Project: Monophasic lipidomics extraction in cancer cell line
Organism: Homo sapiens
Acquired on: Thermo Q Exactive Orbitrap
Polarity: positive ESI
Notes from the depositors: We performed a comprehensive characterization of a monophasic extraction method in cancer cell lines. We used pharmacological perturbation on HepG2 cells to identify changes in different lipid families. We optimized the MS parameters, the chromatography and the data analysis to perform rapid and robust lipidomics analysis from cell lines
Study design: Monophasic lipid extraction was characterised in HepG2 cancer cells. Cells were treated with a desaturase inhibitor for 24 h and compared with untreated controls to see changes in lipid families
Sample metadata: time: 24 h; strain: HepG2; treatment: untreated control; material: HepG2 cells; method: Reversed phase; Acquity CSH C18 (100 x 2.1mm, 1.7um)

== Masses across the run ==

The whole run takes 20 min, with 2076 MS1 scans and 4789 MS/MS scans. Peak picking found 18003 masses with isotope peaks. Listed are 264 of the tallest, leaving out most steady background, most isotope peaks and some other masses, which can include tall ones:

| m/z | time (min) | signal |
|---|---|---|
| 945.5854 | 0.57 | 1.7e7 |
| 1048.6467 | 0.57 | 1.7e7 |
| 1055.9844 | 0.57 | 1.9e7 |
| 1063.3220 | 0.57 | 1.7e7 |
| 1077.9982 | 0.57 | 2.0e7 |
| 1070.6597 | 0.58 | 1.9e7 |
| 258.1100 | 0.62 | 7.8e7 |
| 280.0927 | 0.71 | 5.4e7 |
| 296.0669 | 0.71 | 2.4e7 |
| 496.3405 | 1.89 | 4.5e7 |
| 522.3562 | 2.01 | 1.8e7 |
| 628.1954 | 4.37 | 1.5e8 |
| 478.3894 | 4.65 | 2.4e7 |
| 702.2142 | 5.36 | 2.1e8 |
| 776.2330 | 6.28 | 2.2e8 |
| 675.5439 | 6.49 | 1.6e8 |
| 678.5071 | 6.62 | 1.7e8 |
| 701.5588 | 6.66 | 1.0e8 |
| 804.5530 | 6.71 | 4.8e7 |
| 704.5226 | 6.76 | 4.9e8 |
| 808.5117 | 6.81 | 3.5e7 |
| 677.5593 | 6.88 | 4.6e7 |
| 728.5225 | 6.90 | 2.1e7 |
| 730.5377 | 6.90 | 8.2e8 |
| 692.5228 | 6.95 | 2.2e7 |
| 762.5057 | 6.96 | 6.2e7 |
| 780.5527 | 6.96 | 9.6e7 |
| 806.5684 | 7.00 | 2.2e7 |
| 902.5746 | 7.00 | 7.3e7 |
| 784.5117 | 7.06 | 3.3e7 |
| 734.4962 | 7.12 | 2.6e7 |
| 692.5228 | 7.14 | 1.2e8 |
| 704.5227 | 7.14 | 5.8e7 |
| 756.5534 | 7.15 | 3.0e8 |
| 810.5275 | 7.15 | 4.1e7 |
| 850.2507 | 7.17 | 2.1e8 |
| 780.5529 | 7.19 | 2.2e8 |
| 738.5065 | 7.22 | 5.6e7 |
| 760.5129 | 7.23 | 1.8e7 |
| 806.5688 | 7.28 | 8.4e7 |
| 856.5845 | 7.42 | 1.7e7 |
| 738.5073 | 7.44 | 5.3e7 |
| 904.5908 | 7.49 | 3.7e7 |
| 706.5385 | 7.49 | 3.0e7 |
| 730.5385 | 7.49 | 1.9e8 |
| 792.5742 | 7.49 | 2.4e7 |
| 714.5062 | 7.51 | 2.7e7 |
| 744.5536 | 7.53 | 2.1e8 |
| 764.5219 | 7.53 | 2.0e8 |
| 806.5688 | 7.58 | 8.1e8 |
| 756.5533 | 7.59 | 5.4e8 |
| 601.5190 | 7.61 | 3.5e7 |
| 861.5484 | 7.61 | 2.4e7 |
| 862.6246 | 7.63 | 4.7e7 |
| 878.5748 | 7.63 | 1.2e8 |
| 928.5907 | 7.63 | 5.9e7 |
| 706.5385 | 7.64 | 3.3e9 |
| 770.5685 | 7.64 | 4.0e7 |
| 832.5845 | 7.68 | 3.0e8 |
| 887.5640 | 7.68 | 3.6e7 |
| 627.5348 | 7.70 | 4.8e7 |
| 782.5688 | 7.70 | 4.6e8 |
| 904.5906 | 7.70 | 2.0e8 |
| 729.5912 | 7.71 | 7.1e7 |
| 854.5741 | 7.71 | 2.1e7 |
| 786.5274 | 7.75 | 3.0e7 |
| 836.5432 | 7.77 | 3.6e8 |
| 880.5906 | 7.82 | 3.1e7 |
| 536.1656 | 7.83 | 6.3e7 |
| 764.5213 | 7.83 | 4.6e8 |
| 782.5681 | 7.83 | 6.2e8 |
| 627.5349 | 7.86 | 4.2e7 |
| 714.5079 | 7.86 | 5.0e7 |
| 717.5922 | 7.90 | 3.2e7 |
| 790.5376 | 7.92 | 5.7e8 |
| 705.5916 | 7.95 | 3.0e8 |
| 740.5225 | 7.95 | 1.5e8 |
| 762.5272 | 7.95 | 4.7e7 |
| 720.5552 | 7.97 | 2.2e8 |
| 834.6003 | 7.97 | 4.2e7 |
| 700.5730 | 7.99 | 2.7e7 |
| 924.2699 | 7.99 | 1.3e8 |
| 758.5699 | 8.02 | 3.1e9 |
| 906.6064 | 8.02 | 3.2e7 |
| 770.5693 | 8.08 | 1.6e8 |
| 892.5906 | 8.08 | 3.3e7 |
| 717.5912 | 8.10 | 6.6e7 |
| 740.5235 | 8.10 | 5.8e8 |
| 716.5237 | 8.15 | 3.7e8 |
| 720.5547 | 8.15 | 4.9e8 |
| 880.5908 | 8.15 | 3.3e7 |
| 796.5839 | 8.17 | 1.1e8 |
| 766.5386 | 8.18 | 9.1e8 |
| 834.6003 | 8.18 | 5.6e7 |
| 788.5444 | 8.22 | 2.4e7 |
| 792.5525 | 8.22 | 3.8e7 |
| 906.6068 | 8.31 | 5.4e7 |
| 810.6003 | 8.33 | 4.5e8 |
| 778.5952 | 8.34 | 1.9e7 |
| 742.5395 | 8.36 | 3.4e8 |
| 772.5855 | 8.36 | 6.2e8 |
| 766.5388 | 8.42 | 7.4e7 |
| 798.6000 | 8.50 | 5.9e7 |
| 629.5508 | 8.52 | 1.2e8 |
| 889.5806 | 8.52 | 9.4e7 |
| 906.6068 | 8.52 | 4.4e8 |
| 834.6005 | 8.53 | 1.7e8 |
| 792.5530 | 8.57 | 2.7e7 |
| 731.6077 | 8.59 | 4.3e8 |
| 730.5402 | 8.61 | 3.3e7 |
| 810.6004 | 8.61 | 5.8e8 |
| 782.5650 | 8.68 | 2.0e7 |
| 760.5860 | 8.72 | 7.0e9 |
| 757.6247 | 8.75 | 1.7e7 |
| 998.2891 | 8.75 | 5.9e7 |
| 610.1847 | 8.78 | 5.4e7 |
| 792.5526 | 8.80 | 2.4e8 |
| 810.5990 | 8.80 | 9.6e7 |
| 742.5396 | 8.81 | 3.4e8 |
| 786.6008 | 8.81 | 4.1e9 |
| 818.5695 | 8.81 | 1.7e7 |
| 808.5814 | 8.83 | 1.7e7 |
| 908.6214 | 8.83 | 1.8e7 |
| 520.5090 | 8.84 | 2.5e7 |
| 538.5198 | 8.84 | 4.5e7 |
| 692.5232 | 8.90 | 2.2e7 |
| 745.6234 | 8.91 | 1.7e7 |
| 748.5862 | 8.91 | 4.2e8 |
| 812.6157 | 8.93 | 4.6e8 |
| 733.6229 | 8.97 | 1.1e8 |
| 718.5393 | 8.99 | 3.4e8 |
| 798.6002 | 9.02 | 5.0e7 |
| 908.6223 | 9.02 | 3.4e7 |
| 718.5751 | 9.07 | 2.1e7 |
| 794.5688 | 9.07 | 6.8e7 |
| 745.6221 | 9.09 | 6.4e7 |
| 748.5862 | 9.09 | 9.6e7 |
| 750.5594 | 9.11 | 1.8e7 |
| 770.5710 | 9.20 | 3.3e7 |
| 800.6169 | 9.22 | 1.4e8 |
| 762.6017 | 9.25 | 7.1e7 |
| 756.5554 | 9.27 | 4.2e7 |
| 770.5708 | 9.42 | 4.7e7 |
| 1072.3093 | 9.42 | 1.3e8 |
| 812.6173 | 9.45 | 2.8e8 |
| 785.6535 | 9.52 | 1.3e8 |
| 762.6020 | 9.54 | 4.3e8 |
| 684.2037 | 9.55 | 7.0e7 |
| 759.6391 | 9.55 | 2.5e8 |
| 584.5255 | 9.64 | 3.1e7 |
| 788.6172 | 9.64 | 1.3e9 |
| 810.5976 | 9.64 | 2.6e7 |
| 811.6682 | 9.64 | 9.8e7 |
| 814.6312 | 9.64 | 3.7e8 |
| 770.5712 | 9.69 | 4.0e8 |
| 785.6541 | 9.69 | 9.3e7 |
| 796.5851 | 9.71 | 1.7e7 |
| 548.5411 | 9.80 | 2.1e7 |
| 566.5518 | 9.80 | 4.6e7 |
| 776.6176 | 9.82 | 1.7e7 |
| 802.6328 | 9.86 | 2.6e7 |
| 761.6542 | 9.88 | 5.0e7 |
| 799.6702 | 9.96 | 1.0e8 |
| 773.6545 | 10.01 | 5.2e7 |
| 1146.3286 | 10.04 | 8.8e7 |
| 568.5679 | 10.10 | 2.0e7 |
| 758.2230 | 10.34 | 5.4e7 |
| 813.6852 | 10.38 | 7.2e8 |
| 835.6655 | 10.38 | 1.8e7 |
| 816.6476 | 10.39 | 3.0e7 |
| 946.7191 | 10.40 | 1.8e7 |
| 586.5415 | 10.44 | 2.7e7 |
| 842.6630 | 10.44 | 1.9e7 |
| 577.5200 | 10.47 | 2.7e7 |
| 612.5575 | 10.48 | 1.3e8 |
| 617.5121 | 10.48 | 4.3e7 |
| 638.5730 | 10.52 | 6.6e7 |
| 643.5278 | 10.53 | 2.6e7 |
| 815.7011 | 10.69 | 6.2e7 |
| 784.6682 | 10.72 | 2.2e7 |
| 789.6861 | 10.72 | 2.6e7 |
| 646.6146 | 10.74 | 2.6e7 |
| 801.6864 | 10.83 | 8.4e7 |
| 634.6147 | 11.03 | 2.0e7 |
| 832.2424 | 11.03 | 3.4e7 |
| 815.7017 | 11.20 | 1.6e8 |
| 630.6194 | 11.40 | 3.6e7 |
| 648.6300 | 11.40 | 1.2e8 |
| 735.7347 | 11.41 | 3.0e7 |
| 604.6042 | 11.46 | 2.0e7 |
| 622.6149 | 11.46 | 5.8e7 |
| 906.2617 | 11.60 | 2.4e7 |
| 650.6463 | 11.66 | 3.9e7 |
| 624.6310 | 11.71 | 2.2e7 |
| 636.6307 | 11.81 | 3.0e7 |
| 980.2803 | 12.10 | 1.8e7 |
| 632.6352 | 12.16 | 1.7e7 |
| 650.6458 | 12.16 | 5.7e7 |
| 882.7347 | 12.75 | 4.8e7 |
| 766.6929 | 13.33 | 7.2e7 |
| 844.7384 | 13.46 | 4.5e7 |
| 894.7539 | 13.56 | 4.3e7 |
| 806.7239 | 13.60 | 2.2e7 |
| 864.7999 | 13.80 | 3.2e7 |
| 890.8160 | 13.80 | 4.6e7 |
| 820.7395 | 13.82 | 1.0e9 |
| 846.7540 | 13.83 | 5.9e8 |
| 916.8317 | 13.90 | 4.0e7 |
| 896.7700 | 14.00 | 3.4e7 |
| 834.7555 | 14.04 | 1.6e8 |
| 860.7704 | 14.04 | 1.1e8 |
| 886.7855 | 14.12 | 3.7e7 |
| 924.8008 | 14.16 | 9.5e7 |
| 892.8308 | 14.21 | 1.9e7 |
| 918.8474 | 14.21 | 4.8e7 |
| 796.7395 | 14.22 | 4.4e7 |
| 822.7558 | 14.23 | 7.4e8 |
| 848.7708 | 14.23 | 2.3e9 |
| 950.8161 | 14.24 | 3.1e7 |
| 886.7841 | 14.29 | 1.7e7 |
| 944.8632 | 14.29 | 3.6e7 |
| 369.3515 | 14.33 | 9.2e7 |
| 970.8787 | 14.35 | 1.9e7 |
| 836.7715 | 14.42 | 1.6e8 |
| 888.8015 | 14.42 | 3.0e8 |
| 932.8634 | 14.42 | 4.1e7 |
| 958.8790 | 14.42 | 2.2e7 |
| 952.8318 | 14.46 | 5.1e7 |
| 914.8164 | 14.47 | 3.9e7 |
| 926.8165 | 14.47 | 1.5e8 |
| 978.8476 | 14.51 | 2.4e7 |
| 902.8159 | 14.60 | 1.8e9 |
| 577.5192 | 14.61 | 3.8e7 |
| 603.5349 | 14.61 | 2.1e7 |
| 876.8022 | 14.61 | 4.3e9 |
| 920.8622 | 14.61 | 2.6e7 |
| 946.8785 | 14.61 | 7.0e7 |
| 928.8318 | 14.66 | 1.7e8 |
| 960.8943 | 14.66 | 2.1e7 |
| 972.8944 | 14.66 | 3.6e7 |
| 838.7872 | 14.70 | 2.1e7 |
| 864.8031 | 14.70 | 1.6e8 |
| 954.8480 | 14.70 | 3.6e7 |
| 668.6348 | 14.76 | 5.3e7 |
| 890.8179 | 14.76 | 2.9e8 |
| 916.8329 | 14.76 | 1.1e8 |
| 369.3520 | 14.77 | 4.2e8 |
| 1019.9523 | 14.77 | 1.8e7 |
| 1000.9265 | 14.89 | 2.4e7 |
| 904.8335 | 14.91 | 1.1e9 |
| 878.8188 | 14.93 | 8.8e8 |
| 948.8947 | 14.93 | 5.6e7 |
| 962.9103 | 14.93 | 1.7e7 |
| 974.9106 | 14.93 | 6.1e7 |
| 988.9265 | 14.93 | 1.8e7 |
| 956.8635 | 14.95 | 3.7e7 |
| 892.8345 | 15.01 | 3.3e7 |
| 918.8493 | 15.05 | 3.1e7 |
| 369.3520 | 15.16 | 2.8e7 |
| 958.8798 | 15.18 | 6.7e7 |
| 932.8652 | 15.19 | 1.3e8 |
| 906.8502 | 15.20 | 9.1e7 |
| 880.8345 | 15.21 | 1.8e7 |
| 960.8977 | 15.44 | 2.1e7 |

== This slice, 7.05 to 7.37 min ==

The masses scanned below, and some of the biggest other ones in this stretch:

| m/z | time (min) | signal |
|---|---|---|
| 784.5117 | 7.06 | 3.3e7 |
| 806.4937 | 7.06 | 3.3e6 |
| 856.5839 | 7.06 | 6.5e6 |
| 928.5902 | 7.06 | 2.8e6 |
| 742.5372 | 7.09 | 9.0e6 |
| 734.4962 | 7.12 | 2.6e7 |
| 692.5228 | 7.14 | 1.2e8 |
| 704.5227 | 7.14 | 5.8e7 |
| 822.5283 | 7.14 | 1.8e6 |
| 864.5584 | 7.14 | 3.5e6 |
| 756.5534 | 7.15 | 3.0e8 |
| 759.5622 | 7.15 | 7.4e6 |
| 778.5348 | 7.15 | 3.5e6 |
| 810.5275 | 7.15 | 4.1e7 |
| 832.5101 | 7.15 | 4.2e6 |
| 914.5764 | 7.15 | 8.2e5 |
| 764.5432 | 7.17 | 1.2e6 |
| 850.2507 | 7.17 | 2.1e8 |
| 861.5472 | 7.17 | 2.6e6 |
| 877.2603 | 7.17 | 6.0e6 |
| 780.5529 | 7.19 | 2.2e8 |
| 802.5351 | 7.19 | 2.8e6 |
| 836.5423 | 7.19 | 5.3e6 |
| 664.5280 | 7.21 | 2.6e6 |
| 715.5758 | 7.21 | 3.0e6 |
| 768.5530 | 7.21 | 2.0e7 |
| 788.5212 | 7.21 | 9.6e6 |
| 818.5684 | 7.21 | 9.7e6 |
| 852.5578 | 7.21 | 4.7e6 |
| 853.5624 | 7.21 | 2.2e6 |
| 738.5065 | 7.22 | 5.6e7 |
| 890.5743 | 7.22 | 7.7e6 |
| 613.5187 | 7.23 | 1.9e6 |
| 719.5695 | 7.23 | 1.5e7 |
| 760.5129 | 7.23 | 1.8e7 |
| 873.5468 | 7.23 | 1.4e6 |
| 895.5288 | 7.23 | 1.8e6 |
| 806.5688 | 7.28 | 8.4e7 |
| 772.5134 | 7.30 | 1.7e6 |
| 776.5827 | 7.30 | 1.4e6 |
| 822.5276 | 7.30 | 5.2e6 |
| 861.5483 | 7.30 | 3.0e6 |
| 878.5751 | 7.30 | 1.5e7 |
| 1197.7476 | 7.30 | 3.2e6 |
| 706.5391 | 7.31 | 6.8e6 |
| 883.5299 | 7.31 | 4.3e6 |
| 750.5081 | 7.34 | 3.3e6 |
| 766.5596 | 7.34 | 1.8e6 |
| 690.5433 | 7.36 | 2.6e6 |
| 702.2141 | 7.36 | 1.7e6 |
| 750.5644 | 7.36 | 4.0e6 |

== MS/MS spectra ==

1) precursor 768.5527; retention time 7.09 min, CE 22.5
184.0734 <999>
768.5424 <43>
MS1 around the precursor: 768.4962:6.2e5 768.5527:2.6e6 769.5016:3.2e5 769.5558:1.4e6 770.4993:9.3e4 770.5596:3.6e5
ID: C43H79NO8P+; most likely C43H78NO8P as [M+H]+. No structure assigned. Confidence 0.87.
Peak assignments: 184.0734 C5H15NO4P+

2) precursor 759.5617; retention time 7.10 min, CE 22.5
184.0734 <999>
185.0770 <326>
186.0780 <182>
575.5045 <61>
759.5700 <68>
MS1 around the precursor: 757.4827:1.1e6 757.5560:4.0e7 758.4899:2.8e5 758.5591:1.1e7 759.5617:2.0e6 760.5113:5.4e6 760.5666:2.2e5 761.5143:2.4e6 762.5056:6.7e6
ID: Tentative composition C41H80N2O8P+. Another ion of the same compound would help confirm this. Confidence 0.79.
Peak assignments: 759.5700 C41H80N2O8P+ (precursor); 184.0734 C5H15NO4P+

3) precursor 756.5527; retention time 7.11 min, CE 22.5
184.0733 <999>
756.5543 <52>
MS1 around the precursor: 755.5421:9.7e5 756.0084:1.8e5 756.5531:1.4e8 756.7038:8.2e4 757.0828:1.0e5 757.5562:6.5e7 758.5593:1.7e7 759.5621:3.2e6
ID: C42H79NO8P+; most likely C42H78NO8P as [M+H]+. No structure assigned. Confidence 0.87. Likely class: Glycerophospholipids.
Peak assignments: 756.5543 C42H79NO8P+ (precursor); 184.0733 C5H15NO4P+

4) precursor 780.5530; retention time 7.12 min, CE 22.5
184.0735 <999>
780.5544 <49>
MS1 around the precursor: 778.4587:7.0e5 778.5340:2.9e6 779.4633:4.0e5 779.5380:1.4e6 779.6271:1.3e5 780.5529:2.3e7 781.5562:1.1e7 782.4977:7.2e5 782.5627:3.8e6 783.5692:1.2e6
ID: Likely the lipid PC 36:5 (C44H78NO8P, [M+H]+). Confidence 0.84.
Peak assignments: 780.5544 C44H79NO8P+ (precursor); 184.0735 C5H15NO4P+

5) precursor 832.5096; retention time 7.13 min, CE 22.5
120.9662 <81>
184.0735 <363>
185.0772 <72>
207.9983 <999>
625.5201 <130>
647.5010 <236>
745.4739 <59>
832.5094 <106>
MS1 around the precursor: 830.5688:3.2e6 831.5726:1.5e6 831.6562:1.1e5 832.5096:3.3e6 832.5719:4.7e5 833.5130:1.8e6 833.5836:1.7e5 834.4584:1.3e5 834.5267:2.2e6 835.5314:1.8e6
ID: Tentative composition C44H76NNaO10P+. Confidence 0.64.
Peak assignments: 832.5094 C44H76NNaO10P+ (precursor); 207.9983 C3H8NNaO6P+

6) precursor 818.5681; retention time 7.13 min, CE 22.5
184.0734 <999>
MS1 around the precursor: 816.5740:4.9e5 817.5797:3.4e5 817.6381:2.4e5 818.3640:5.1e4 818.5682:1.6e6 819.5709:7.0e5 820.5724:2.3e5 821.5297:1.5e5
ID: Tentative composition C47H81NO8P+. Confidence 0.82.
Peak assignments: 184.0734 C5H15NO4P+

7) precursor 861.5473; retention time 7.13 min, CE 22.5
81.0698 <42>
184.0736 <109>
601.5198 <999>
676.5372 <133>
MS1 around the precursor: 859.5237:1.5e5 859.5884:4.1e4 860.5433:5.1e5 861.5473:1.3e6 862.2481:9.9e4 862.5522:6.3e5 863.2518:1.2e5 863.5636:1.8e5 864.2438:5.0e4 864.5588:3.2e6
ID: C45H82O13P+; most likely C45H81O13P as [M+H]+. No structure assigned. Confidence 0.87. Likely class: Glycerophospholipids.
Peak assignments: 601.5198 C39H69O4+; 81.0698 C6H9+

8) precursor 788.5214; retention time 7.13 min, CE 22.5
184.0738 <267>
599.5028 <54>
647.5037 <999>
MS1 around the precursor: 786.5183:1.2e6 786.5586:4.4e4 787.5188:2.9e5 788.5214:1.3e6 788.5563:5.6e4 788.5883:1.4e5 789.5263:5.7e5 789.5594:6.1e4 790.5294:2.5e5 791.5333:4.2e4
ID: The ion is C45H75NO8P+. Confidence 0.99.
Peak assignments: 647.5037 C43H67O4+; 599.5028 C39H67O4+; 184.0738 C5H15NO4P+

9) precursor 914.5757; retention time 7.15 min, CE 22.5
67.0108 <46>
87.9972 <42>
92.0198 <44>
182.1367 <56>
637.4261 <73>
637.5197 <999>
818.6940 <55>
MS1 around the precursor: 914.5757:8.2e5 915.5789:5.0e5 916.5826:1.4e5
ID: Lipid: PI 39:6 (C48H81O13P, [M+NH4]+).
Peak assignments: 637.4261 C36H62O7P+

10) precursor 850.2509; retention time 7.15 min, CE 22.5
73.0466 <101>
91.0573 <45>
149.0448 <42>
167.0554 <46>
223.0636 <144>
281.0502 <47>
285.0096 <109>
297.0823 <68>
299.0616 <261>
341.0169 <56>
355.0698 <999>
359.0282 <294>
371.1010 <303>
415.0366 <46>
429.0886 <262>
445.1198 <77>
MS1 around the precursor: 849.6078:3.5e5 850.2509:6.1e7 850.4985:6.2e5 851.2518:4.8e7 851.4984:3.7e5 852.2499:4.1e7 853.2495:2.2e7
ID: Likely siloxane background ion. Confidence 0.95.

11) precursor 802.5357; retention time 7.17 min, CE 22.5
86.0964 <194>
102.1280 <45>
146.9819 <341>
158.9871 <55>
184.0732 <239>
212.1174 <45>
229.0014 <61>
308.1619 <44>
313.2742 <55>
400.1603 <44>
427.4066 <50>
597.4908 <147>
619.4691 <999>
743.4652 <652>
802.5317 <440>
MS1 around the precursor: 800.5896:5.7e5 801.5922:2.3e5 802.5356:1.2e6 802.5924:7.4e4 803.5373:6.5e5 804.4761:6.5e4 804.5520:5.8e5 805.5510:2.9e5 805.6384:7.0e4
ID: Elutes with scan 4, and together they fit one molecule, C44H78NO8P, as [M+H]+ there and [M+Na]+ here. That would make the ion C44H78NNaO8P+.
Peak assignments: 802.5317 C44H78NNaO8P+ (precursor); 743.4652 C41H69NaO8P+ loss of C3H9N; 313.2742 C19H37O3+; 229.0014 C10H7NaO3P+; 146.9819 C2H5NaO4P+; 102.1280 C6H16N+; 86.0964 C5H12N+

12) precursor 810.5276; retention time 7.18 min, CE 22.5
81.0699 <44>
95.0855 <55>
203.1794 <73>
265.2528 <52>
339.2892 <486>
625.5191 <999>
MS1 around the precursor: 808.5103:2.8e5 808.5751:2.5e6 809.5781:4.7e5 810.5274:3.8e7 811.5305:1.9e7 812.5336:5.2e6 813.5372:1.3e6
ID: phosphatidylserine; PS 38:5; C44H76NO10P; [M+H]+. Sum composition; the individual chains are not resolved.
Peak assignments: 339.2892 C21H39O3+; 265.2528 C18H33O+; 203.1794 C15H23+; 95.0855 C7H11+; 81.0699 C6H9+

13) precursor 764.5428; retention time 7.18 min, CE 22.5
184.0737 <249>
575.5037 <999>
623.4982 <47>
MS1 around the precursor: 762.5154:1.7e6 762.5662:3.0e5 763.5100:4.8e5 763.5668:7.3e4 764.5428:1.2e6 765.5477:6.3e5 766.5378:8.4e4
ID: The ion is C40H79NO10P+. Confidence 0.94.
Peak assignments: 623.4982 C34H72O7P+; 575.5037 C37H67O4+; 184.0737 C5H15NO4P+

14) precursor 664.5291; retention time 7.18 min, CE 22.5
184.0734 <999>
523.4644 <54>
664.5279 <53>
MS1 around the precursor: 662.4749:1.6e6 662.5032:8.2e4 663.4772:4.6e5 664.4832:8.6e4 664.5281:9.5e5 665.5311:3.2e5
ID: [M+H]+ of PC O-28:0, C36H74NO7P (rule-based lipid annotation).
Peak assignments: 664.5279 C36H75NO7P+ (precursor); 184.0734 C5H15NO4P+

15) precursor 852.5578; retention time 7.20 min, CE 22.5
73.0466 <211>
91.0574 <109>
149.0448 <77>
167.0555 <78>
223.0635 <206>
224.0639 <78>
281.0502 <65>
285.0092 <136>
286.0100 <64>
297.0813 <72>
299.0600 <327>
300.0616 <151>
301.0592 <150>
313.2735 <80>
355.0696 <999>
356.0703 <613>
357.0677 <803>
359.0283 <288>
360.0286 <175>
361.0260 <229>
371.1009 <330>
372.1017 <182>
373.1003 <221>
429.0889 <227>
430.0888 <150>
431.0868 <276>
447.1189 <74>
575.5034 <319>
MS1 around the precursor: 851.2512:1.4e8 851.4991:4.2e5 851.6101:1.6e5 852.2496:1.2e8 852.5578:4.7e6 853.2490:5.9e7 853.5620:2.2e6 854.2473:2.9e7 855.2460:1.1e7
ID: Tentative composition C43H83NO13P+. The spectrum may be mixed.

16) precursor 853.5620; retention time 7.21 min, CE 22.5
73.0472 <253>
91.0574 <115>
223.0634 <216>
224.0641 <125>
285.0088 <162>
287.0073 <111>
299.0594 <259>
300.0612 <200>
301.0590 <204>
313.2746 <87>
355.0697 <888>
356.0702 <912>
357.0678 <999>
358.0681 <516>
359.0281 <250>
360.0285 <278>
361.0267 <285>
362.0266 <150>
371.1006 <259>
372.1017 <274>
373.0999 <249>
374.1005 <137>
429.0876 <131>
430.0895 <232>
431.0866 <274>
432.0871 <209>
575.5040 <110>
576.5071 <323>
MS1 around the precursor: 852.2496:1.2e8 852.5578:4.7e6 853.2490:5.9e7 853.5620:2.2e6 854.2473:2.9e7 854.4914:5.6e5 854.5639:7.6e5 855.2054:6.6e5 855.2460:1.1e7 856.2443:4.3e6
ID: Tentative composition C43H83NO13P+. The selected precursor is its M+1 isotope peak. The spectrum may be mixed.

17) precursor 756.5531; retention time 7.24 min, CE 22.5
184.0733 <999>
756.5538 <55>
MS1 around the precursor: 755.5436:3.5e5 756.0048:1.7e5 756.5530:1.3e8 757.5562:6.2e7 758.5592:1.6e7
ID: C42H79NO8P+; most likely C42H78NO8P as [M+H]+. No structure assigned. Confidence 0.88.
Peak assignments: 756.5538 C42H79NO8P+ (precursor); 184.0733 C5H15NO4P+

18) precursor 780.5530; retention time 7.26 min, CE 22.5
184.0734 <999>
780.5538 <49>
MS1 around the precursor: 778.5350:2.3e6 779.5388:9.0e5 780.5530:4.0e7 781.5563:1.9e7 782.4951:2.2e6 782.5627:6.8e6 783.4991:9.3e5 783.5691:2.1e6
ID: Likely the lipid PC 36:5 (C44H78NO8P, [M+H]+). Confidence 0.84.
Peak assignments: 780.5538 C44H79NO8P+ (precursor); 184.0734 C5H15NO4P+

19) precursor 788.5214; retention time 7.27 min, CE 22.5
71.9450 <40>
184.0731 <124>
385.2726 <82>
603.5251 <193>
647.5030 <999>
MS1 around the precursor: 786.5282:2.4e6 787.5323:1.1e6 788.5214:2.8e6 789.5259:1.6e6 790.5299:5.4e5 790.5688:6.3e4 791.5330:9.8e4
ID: The ion is C45H75NO8P+. Confidence 0.90.
Peak assignments: 647.5030 C43H67O4+; 184.0731 C5H15NO4P+

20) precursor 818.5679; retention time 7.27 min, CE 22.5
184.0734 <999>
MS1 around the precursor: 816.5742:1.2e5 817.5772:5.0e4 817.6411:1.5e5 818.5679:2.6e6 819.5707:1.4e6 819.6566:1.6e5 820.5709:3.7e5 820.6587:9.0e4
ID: Tentative composition C47H81NO8P+. Confidence 0.82.
Peak assignments: 184.0734 C5H15NO4P+

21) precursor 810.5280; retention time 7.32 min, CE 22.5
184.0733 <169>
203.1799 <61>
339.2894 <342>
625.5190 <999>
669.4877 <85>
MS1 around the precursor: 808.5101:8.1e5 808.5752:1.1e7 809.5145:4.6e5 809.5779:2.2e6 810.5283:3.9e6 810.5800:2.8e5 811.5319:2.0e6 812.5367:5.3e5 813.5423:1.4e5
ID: phosphatidylserine; PS 38:5; C44H76NO10P; [M+H]+.
Peak assignments: 669.4877 C38H70O7P+; 339.2894 C21H39O3+; 203.1799 C15H23+

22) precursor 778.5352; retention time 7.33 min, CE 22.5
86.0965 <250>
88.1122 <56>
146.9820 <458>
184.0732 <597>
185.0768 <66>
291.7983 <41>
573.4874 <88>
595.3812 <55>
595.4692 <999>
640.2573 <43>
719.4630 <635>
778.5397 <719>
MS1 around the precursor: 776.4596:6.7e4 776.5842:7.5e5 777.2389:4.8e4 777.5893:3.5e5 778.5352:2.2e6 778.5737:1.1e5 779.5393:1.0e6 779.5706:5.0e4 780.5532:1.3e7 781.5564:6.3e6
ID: C42H78NNaO8P+; most likely C42H78NO8P as [M+Na]+. No structure assigned. Confidence 0.94. Likely class: Glycerophospholipids.
Peak assignments: 778.5397 C42H78NNaO8P+ (precursor); 719.4630 C39H69NaO8P+ loss of C3H9N; 146.9820 C2H5NaO4P+; 88.1122 C5H14N+; 86.0965 C5H12N+

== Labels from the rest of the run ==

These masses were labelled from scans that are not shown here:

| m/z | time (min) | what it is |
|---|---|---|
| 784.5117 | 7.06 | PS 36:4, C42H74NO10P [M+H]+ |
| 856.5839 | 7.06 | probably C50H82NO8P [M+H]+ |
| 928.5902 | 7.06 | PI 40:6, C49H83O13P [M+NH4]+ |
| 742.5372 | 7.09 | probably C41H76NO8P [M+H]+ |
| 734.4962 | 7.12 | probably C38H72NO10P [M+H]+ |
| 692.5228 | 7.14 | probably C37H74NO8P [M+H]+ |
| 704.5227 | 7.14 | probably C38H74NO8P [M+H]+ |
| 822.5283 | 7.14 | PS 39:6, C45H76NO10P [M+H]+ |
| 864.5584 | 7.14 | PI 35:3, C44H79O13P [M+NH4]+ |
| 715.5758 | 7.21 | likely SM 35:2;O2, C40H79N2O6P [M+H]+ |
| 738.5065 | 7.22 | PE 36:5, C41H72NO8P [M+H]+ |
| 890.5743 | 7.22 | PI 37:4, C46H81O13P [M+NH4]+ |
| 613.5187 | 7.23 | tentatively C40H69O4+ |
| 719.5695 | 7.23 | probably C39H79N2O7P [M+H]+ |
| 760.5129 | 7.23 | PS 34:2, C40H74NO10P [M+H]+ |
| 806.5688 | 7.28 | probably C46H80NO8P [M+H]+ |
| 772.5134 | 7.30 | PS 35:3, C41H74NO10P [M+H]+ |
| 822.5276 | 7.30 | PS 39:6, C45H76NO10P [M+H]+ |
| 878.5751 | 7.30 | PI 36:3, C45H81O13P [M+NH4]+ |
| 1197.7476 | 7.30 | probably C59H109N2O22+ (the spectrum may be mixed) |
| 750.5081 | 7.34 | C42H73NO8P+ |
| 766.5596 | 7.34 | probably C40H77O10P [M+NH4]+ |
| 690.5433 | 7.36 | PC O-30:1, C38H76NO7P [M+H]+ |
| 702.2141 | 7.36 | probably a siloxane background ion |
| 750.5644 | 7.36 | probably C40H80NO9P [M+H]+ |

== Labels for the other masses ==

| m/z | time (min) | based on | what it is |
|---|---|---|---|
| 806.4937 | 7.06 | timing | probably [M+Na]+ of the molecule that gives 784.5117 (PS 36:4) |
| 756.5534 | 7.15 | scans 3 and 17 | probably C42H78NO8P [M+H]+ |
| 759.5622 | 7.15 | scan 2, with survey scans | probably an isotope peak of 756.5534, and not the ion that its scan alone suggests |
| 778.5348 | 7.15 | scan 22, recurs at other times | probably C42H78NO8P [M+Na]+ (perhaps background, or a peak's tail) |
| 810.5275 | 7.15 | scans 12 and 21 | PS 38:5, C44H76NO10P [M+H]+ |
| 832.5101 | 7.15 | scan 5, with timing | probably [M+Na]+ of the molecule that gives 810.5275 (PS 38:5) |
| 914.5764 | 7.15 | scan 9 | PI 39:6, C48H81O13P [M+NH4]+ |
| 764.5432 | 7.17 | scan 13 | C40H79NO10P+ |
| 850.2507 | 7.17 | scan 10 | probably a siloxane background ion |
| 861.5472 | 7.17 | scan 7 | probably C45H81O13P [M+H]+ |
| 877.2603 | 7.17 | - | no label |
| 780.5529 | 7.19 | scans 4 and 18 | likely PC 36:5, C44H78NO8P [M+H]+ |
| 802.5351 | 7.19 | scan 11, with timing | probably [M+Na]+ of the molecule that gives 780.5529 (likely PC 36:5) |
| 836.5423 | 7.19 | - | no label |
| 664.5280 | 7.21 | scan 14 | PC O-28:0, C36H74NO7P [M+H]+ |
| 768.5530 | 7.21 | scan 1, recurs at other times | probably C43H78NO8P [M+H]+ (perhaps background, or a peak's tail) |
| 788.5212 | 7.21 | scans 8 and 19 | C45H75NO8P+ |
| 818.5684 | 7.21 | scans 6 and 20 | tentatively C47H81NO8P+ |
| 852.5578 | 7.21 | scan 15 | tentatively C43H83NO13P+ (the spectrum may be mixed) |
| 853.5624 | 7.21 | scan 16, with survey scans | probably an isotope peak of 852.5578 |
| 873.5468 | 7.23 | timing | probably [M+H]+ of the molecule that gives 890.5743 (PI 37:4) |
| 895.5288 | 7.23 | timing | probably [M+Na]+ of the molecule that gives 890.5743 (PI 37:4) |
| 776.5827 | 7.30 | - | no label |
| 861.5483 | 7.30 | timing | probably [M+H]+ of the molecule that gives 878.5751 (PI 36:3) |
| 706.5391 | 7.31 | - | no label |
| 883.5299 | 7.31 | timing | probably [M+Na]+ of the molecule that gives 878.5751 (PI 36:3) |

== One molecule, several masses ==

- At 7.06 min, 2 masses probably come from one molecule, PS 36:4 (C42H74NO10P): 784.5117 [M+H]+ and 806.4937 [M+Na]+.
- At 7.15 min, 2 masses probably come from one molecule, PS 38:5 (C44H76NO10P): 810.5275 [M+H]+ and 832.5101 [M+Na]+.
- At 7.19 min, 2 masses probably come from one molecule, likely PC 36:5 (C44H78NO8P): 780.5529 [M+H]+ and 802.5351 [M+Na]+.
- At 7.22 min, 3 masses probably come from one molecule, PI 37:4 (C46H81O13P): 890.5743 [M+NH4]+, 873.5468 [M+H]+ and 895.5288 [M+Na]+.
- At 7.30 min, 3 masses probably come from one molecule, PI 36:3 (C45H81O13P): 878.5751 [M+NH4]+, 861.5483 [M+H]+ and 883.5299 [M+Na]+.